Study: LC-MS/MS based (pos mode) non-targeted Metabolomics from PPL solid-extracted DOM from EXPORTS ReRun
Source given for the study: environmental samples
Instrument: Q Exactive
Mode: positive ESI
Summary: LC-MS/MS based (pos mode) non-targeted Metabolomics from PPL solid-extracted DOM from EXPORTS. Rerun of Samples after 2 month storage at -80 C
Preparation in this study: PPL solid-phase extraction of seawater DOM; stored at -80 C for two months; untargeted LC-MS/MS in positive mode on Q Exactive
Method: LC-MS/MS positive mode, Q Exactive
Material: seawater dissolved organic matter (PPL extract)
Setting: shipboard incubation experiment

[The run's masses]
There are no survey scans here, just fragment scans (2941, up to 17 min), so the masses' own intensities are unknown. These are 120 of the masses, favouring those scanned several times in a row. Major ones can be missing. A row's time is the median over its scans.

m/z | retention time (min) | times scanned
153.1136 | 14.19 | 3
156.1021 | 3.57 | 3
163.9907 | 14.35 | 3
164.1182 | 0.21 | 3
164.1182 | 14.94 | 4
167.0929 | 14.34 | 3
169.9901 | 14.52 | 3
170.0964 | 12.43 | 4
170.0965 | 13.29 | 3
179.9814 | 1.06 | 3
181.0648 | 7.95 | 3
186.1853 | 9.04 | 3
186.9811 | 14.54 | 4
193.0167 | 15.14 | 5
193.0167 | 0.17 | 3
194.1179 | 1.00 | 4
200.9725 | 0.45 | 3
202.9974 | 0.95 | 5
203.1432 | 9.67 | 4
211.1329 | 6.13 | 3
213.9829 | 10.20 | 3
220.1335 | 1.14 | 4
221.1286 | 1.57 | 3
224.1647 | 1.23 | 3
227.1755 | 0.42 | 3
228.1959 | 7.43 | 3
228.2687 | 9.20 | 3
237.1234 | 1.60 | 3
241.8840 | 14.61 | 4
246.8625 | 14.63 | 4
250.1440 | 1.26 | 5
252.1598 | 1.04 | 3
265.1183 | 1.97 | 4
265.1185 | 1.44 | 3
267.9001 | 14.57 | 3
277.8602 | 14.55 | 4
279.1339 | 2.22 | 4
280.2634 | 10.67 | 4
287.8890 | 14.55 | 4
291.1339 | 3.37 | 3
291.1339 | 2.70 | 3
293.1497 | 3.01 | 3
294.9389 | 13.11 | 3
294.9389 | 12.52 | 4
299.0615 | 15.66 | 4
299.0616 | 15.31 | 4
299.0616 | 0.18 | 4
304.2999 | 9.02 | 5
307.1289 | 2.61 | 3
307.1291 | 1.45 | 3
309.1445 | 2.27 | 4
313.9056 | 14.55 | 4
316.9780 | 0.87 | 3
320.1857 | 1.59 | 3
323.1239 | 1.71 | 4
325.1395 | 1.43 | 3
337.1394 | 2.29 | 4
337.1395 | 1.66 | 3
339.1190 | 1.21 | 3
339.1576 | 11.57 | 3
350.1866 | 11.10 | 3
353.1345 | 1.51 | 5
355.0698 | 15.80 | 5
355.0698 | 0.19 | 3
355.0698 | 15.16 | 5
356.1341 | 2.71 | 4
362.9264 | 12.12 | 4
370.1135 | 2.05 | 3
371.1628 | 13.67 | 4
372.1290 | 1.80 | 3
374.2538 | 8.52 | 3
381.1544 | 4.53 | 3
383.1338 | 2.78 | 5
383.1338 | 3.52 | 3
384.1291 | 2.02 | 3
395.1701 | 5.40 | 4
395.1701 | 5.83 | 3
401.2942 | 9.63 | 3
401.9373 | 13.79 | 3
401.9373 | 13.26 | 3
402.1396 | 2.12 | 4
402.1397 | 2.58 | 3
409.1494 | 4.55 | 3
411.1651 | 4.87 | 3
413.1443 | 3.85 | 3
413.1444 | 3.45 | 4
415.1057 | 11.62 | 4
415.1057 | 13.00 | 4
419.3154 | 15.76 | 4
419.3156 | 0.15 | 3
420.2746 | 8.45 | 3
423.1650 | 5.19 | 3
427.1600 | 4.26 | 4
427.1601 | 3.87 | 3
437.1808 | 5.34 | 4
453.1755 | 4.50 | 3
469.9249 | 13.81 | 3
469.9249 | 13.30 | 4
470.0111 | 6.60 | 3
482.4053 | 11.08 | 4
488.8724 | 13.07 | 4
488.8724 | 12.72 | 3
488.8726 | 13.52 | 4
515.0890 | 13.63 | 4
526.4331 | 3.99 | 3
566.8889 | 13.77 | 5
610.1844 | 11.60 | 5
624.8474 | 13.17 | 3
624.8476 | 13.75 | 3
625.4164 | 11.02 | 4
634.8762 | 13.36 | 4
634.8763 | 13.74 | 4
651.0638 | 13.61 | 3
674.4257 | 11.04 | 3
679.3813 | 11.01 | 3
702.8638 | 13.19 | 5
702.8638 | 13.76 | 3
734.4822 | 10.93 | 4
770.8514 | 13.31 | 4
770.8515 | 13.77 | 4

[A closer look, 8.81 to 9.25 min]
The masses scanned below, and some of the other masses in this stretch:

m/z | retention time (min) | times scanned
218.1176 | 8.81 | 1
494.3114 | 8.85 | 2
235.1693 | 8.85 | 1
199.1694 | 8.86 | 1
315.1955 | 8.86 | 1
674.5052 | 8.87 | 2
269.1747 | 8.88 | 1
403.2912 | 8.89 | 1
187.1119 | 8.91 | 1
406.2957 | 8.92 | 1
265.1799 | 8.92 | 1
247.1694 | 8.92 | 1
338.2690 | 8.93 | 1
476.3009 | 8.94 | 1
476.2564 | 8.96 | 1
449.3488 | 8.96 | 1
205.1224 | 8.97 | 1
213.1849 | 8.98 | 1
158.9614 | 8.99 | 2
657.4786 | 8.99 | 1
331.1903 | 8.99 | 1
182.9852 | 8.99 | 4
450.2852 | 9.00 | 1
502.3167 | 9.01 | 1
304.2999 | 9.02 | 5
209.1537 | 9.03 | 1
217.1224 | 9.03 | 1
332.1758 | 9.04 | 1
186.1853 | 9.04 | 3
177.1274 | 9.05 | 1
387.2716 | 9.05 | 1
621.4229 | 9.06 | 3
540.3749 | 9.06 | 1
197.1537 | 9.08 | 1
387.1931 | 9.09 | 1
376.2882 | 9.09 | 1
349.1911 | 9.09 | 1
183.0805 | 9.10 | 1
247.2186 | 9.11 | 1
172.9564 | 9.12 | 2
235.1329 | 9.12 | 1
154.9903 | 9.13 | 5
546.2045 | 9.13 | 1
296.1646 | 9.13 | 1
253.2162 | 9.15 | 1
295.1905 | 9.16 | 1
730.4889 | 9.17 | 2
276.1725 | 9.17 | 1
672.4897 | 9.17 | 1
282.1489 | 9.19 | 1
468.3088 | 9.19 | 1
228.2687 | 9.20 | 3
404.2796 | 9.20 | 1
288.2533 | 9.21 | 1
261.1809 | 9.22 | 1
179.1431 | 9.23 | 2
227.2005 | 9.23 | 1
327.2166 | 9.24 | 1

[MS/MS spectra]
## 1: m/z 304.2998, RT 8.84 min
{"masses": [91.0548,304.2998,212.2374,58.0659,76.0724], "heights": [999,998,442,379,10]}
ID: [M]+ of C21H38N: Benzododecinium, CCCCCCCCCCCC[N+](C)(C)Cc1ccccc1, or an isomer much like it. Confidence 0.97. Likely class: Benzene and substituted derivatives.
Peak formulas, by exact mass: 304.2998 = C21H38N+ (precursor) | 212.2374 = C14H30N+ (C7H8 lost) | 91.0548 = C7H7+ | 58.0659 = C3H8N+

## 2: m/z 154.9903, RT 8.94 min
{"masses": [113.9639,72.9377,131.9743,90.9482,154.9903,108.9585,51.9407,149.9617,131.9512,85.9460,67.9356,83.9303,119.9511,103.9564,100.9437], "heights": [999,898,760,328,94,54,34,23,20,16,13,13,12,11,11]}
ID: Likely inorganic or metal-containing ion. Confidence 0.80.

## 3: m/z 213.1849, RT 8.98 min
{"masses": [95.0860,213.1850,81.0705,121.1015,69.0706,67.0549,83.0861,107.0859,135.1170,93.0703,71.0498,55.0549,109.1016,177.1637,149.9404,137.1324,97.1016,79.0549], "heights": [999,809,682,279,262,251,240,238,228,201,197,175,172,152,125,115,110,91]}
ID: Ion C13H25O2+, likely [M+H]+ of C13H24O2; structure open. Confidence 0.91.
Peak formulas, by exact mass: 213.1850 = C13H25O2+ (precursor) | 177.1637 = C13H21+ (2 H2O lost) | 137.1324 = C10H17+ (C3H8O2 lost) | 135.1170 = C10H15+ | 109.1016 = C8H13+ | 107.0859 = C8H11+ | 97.1016 = C7H13+ | 95.0860 = C7H11+ | 93.0703 = C7H9+ | 83.0861 = C6H11+ | 81.0705 = C6H9+ | 79.0549 = C6H7+ | 71.0498 = C4H7O+ | 69.0706 = C5H9+ | 67.0549 = C5H7+ | 55.0549 = C4H7+

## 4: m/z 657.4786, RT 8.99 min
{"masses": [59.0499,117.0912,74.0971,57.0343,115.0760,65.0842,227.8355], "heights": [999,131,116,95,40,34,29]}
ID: Best structure, with high confidence: PPG (11), CC(O)COC(C)COC(C)COC(C)COC(C)COC(C)COC(C)COC(C)COC(C)COC(C)COC(C)CO (C33H68O12, [M+H]+). Confidence 0.96. Likely class: Organooxygen compounds.
Peak formulas, by exact mass: 117.0912 = C6H13O2+ | 59.0499 = C3H7O+ | 57.0343 = C3H5O+
Chance of each structure for C33H68O12 [M+H]+: PPG (11), CC(O)COC(C)COC(C)COC(C)COC(C)COC(C)COC(C)COC(C)COC(C)COC(C)COC(C)CO: 96% | none of these: 4%

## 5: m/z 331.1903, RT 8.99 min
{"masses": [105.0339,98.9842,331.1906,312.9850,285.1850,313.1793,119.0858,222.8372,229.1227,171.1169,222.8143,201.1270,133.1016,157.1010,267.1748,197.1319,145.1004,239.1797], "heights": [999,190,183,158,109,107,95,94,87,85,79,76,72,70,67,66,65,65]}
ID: Composition C20H27O4+; not identified further. Confidence 1.00.
Peak formulas, by exact mass: 331.1906 = C20H27O4+ (precursor) | 285.1850 = C19H25O2+ (CH2O2 lost) | 267.1748 = C19H23O+ (CH2O2 + H2O lost) | 239.1797 = C18H23+ (C2H4O4 lost) | 229.1227 = C15H17O2+ | 201.1270 = C14H17O+ | 171.1169 = C13H15+ | 157.1010 = C12H13+ | 133.1016 = C10H13+ | 119.0858 = C9H11+ | 105.0339 = C7H5O+

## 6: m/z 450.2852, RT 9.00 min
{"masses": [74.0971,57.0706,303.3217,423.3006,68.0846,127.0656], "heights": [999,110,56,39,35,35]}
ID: Ion formula probably C25H40NO6+. A better scan would help confirm this. Confidence 0.70.
Peak formulas, by exact mass: 74.0971 = C4H12N+ | 57.0706 = C4H9+

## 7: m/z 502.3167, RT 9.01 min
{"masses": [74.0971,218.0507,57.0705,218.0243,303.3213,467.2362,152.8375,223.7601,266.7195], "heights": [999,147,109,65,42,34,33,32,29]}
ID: Small ions: 74.0971 C4H12N+, 57.0705 C4H9+.

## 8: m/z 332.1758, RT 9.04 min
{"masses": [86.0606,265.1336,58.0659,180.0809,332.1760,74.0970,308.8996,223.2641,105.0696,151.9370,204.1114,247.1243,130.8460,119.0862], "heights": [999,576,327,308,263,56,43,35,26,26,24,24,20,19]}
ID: Small ions: 86.0606 C4H8NO+, 74.0970 C4H12N+.

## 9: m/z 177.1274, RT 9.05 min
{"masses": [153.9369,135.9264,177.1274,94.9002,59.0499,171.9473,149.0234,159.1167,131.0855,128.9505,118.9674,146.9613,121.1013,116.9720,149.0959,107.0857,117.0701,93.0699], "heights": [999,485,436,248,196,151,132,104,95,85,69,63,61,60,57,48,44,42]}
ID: Ion C12H17O+, likely [M+H]+ of C12H16O; structure open. Some main peaks are unassigned, so the spectrum may be mixed.

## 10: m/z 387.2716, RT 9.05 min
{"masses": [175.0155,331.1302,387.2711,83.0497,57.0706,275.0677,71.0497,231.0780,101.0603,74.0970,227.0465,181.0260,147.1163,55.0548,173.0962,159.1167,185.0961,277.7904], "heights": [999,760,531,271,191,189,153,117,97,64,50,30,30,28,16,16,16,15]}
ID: Composition C19H40NaO6+; not identified further. This ion alone may not settle the call.

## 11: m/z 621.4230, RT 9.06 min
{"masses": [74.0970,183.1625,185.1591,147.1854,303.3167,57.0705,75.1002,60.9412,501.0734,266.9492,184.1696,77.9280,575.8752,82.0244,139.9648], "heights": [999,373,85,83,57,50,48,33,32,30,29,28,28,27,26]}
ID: Small ions: 74.0970 C4H12N+, 57.0705 C4H9+.

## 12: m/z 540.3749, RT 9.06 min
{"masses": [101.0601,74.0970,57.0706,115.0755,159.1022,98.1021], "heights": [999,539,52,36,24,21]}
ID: Ranked ion formulas (unconfirmed): C26H54NO10+ 0.67. If C26H54NO10+: assigned product ions: 101.0601 C5H9O2+, 57.0706 C4H9+.

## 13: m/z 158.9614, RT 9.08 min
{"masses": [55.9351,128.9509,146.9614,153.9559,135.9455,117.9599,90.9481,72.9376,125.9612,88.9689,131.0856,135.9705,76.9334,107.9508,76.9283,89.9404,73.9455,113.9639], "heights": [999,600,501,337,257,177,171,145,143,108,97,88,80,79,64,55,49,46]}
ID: Likely salt cluster ion. Confidence 0.80.

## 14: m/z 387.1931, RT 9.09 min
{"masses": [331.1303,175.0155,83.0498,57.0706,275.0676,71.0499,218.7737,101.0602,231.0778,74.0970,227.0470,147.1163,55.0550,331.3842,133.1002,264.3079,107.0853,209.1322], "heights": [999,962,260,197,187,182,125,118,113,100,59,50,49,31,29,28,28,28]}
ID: Ion formula probably C21H27N2O5+. Confidence 0.75.
Peak formulas, by exact mass: 331.1303 = C17H19N2O5+ (C4H8 lost) | 275.0676 = C13H11N2O5+ | 231.0778 = C12H11N2O3+ | 147.1163 = C11H15+ | 101.0602 = C5H9O2+ | 83.0498 = C5H7O+ | 74.0970 = C4H12N+ | 71.0499 = C4H7O+ | 57.0706 = C4H9+ | 55.0550 = C4H7+

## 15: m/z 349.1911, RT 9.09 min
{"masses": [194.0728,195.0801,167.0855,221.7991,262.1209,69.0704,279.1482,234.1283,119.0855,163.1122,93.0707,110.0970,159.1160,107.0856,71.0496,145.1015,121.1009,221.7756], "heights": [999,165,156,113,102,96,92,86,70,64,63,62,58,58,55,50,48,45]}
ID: Composition C22H25N2O2+; not identified further. Confidence 0.98.
Peak formulas, by exact mass: 234.1283 = C17H16N+ | 195.0801 = C14H11O+ | 194.0728 = C14H10O+• | 167.0855 = C13H11+ | 163.1122 = C11H15O+ | 145.1015 = C11H13+ | 121.1009 = C9H13+ | 119.0855 = C9H11+ | 110.0970 = C7H12N+ | 107.0856 = C8H11+ | 93.0707 = C7H9+ | 71.0496 = C4H7O+ | 69.0704 = C5H9+

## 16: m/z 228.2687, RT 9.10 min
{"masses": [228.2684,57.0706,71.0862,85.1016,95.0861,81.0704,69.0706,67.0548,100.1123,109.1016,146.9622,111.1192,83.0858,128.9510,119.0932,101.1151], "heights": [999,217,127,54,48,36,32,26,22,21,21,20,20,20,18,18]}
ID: Composition C15H34N+; not identified further. Confidence 1.00.
Peak formulas, by exact mass: 228.2684 = C15H34N+ (precursor) | 100.1123 = C6H14N+ | 85.1016 = C6H13+ | 83.0858 = C6H11+ | 71.0862 = C5H11+ | 69.0706 = C5H9+ | 57.0706 = C4H9+

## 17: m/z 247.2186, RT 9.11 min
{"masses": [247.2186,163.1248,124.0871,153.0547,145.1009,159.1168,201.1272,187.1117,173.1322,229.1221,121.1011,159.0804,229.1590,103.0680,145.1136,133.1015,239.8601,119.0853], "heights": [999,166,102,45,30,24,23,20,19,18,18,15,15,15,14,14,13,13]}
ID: Small ions: 159.1168 C12H15+, 133.1015 C10H13+, 121.1011 C9H13+.

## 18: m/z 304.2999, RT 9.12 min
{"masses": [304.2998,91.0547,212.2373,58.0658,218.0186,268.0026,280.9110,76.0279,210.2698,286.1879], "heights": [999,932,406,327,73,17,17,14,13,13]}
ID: [M]+ of C21H38N: Benzododecinium, CCCCCCCCCCCC[N+](C)(C)Cc1ccccc1, or an isomer much like it. Confidence 0.97. Likely class: Benzene and substituted derivatives.
Peak formulas, by exact mass: 304.2998 = C21H38N+ (precursor) | 212.2373 = C14H30N+ (C7H8 lost) | 91.0547 = C7H7+ | 58.0658 = C3H8N+

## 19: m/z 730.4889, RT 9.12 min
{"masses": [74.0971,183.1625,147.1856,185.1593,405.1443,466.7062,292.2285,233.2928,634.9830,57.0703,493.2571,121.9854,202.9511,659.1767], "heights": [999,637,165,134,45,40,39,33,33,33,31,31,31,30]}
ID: Ranked ion formulas (unconfirmed): C42H68NO9+ 0.54. If right, neutral C42H67NO9, [M+H]+. Small ions: 74.0971 C4H12N+.

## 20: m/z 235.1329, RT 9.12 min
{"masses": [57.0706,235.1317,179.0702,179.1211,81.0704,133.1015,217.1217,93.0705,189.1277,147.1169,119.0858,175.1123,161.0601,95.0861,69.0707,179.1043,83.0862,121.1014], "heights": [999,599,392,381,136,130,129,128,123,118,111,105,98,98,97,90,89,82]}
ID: Neutral losses: CH2O2 to 189.1277, C4H8 to 179.0702, C2H4O2 to 175.1123. Small ions: 147.1169 C11H15+, 133.1015 C10H13+, 121.1014 C9H13+, 119.0858 C9H11+, 95.0861 C7H11+, 93.0705 C7H9+, 83.0862 C6H11+, 81.0704 C6H9+.

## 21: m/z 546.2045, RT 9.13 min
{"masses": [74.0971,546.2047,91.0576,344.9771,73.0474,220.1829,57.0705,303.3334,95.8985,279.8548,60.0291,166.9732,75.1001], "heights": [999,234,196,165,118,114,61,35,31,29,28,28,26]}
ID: Small ions: 74.0971 C4H12N+, 57.0705 C4H9+.

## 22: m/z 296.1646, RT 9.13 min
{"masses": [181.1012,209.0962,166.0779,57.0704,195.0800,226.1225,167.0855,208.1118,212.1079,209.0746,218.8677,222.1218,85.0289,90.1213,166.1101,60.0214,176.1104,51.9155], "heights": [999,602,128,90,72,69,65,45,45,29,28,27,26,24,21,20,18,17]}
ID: Composition C19H22NO2+; not identified further. Confidence 1.00.
Peak formulas, by exact mass: 226.1225 = C15H16NO+ (C4H6O lost) | 212.1079 = C14H14NO+ (C5H8O lost) | 209.0962 = C15H13O+ (C4H9NO lost) | 208.1118 = C15H14N+ (C4H8O2 lost) | 181.1012 = C14H13+ | 167.0855 = C13H11+ | 166.0779 = C13H10+• | 57.0704 = C4H9+

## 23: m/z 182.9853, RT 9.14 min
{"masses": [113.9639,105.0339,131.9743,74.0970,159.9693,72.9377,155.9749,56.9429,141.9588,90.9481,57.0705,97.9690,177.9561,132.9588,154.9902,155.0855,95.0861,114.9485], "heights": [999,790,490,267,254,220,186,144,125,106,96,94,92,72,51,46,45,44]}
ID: Likely inorganic or metal-containing ion. Confidence 0.80.

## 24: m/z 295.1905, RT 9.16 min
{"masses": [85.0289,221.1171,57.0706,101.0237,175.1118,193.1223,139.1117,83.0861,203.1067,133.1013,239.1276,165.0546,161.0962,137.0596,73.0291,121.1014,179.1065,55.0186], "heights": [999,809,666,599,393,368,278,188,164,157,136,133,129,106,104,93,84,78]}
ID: Ion C17H27O4+, likely [M+H]+ of C17H26O4; structure open. Confidence 0.88.
Peak formulas, by exact mass: 239.1276 = C13H19O4+ (C4H8 lost) | 221.1171 = C13H17O3+ (C4H10O lost) | 193.1223 = C12H17O2+ | 179.1065 = C11H15O2+ | 175.1118 = C12H15O+ | 165.0546 = C9H9O3+ | 161.0962 = C11H13O+ | 139.1117 = C9H15O+ | 137.0596 = C8H9O2+ | 133.1013 = C10H13+ | 121.1014 = C9H13+ | 101.0237 = C4H5O3+ | 85.0289 = C4H5O2+ | 83.0861 = C6H11+ | 73.0291 = C3H5O2+ | 57.0706 = C4H9+ | 55.0186 = C3H3O+

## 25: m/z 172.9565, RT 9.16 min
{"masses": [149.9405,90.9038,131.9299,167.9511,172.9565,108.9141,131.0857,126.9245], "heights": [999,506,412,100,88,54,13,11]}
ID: Likely inorganic or metal-containing ion. Confidence 0.80.

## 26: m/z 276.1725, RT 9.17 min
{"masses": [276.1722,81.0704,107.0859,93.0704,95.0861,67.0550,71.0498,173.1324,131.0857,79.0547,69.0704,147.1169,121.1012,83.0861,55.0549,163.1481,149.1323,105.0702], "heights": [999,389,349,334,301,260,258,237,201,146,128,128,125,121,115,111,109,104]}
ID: Small ions: 147.1169 C11H15+, 131.0857 C10H11+, 121.1012 C9H13+, 107.0859 C8H11+, 105.0702 C8H9+, 95.0861 C7H11+, 93.0704 C7H9+, 83.0861 C6H11+, 81.0704 C6H9+, 79.0547 C6H7+, 71.0498 C4H7O+, 69.0704 C5H9+.

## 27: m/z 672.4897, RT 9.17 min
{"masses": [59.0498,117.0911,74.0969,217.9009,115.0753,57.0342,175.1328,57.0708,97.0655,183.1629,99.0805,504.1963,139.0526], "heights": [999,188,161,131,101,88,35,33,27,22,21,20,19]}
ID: Ion C33H70NO12+, likely [M+NH4]+ of C33H66O12; structure open. Confidence 0.94. Likely class: Organooxygen compounds.
Peak formulas, by exact mass: 117.0911 = C6H13O2+ | 115.0753 = C6H11O2+ | 59.0498 = C3H7O+ | 57.0342 = C3H5O+
Chance of each structure for C33H66O12 [M+NH4]+: CC(O)COC(C)COC(C)COC(C)COC(C)COC(C)COC(C)COC(C)COC(C)COC(C)COCC1CO1 (in silico): 8% | CC(CO)OCC(C)OCC(C)OCC(C)OCC(C)OCC(C)OCC(C)OCC(C)OCC(C)OCC(C)OCC1CO1 (in silico): 3% | none of these: 89%

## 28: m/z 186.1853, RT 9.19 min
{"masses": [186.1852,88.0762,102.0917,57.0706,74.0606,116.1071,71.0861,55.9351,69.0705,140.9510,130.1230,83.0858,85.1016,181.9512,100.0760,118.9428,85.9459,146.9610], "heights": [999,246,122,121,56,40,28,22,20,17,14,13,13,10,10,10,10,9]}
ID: Likely undecanamide, CCCCCCCCCCC(N)=O or a close isomer (C11H23NO, [M+H]+). Confidence 0.73. Likely class: Fatty Acyls.
Peak formulas, by exact mass: 186.1852 = C11H24NO+ (precursor) | 130.1230 = C7H16NO+ (C4H8 lost) | 116.1071 = C6H14NO+ (C5H10 lost) | 102.0917 = C5H12NO+ (C6H12 lost) | 100.0760 = C5H10NO+ (C6H14 lost) | 88.0762 = C4H10NO+ (C7H14 lost) | 85.1016 = C6H13+ | 83.0858 = C6H11+ | 74.0606 = C3H8NO+ | 71.0861 = C5H11+ | 69.0705 = C5H9+ | 57.0706 = C4H9+

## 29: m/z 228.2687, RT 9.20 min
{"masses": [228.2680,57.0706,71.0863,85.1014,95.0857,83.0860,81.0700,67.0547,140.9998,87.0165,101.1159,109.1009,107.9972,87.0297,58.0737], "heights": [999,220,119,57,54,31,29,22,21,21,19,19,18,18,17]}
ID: Composition C15H34N+; not identified further. Confidence 1.00. Likely class: Organonitrogen compounds.
Peak formulas, by exact mass: 228.2680 = C15H34N+ (precursor) | 85.1014 = C6H13+ | 83.0860 = C6H11+ | 71.0863 = C5H11+ | 57.0706 = C4H9+

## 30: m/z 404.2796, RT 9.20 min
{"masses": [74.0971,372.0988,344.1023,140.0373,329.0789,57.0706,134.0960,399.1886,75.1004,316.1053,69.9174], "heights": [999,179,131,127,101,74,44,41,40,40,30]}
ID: Ion formula probably C24H38NO4+. This ion alone may not settle the call. Confidence 0.86.
Peak formulas, by exact mass: 134.0960 = C9H12N+ | 74.0971 = C4H12N+ | 57.0706 = C4H9+

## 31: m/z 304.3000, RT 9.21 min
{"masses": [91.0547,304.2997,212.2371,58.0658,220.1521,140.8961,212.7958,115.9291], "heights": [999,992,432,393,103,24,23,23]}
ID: [M]+ of C21H38N: Benzododecinium, CCCCCCCCCCCC[N+](C)(C)Cc1ccccc1, or an isomer much like it. Confidence 0.97. Likely class: Benzene and substituted derivatives.
Peak formulas, by exact mass: 304.2997 = C21H38N+ (precursor) | 212.2371 = C14H30N+ (C7H8 lost) | 91.0547 = C7H7+ | 58.0658 = C3H8N+

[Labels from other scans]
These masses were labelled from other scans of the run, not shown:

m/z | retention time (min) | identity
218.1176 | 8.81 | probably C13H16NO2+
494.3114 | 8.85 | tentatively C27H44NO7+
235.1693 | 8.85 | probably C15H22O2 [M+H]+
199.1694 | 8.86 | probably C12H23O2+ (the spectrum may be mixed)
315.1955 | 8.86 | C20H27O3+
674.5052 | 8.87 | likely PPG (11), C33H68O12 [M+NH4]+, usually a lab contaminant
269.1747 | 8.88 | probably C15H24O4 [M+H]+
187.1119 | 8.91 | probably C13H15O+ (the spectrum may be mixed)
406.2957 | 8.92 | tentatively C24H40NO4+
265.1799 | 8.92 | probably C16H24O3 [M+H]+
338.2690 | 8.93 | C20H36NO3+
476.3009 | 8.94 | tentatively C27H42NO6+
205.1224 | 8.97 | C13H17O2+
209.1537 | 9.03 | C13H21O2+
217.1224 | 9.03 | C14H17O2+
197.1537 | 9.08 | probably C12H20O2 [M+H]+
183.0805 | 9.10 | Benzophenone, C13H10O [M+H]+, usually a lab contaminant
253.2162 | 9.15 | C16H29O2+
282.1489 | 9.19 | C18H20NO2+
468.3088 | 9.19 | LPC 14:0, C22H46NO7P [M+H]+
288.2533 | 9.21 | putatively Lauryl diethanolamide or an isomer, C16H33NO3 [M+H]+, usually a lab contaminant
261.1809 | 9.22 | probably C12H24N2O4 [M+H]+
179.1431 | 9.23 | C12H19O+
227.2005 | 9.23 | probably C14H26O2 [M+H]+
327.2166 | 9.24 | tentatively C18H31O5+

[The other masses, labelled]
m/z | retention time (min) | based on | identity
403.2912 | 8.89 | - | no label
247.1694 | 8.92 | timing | probably [M+H-H2O]+ of the molecule that gives 265.1799 (C16H24O3)
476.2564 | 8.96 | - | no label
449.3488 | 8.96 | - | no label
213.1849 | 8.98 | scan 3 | probably C13H24O2 [M+H]+
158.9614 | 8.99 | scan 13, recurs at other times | probably a salt cluster ion (perhaps background, or a peak's tail)
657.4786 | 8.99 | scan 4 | PPG (11), C33H68O12 [M+H]+, usually a lab contaminant
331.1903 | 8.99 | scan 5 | C20H27O4+
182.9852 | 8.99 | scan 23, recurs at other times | probably an inorganic or metal-containing ion (perhaps background, or a peak's tail)
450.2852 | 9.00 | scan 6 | tentatively C25H40NO6+
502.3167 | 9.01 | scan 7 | no label
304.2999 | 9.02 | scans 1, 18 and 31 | Benzododecinium or an isomer, C21H38N [M]+, usually a lab contaminant
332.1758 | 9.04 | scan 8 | no label
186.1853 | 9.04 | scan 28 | likely undecanamide or an isomer, C11H23NO [M+H]+
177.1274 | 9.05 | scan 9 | probably C12H16O [M+H]+ (the spectrum may be mixed)
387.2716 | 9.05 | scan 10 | probably C19H40NaO6+
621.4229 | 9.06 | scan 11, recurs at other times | no label (perhaps background, or a peak's tail)
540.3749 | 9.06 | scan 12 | no label
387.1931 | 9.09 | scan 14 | tentatively C21H27N2O5+
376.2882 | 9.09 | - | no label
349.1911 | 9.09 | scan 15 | C22H25N2O2+
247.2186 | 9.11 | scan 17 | no label
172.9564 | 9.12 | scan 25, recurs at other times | probably an inorganic or metal-containing ion (perhaps background, or a peak's tail)
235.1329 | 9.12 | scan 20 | no label
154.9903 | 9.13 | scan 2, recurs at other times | probably an inorganic or metal-containing ion (perhaps background, or a peak's tail)
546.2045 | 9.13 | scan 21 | no label
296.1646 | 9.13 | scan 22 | C19H22NO2+
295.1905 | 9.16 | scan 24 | probably C17H26O4 [M+H]+
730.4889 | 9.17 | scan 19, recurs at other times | no label (perhaps background, or a peak's tail)
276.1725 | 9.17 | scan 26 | no label
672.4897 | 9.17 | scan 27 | probably C33H66O12 [M+NH4]+
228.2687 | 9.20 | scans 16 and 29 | C15H34N+
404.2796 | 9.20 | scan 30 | tentatively C24H38NO4+

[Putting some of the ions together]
- At 8.92 min, 2 masses probably come from one molecule, C16H24O3: 265.1799 [M+H]+ and 247.1694 [M+H-H2O]+.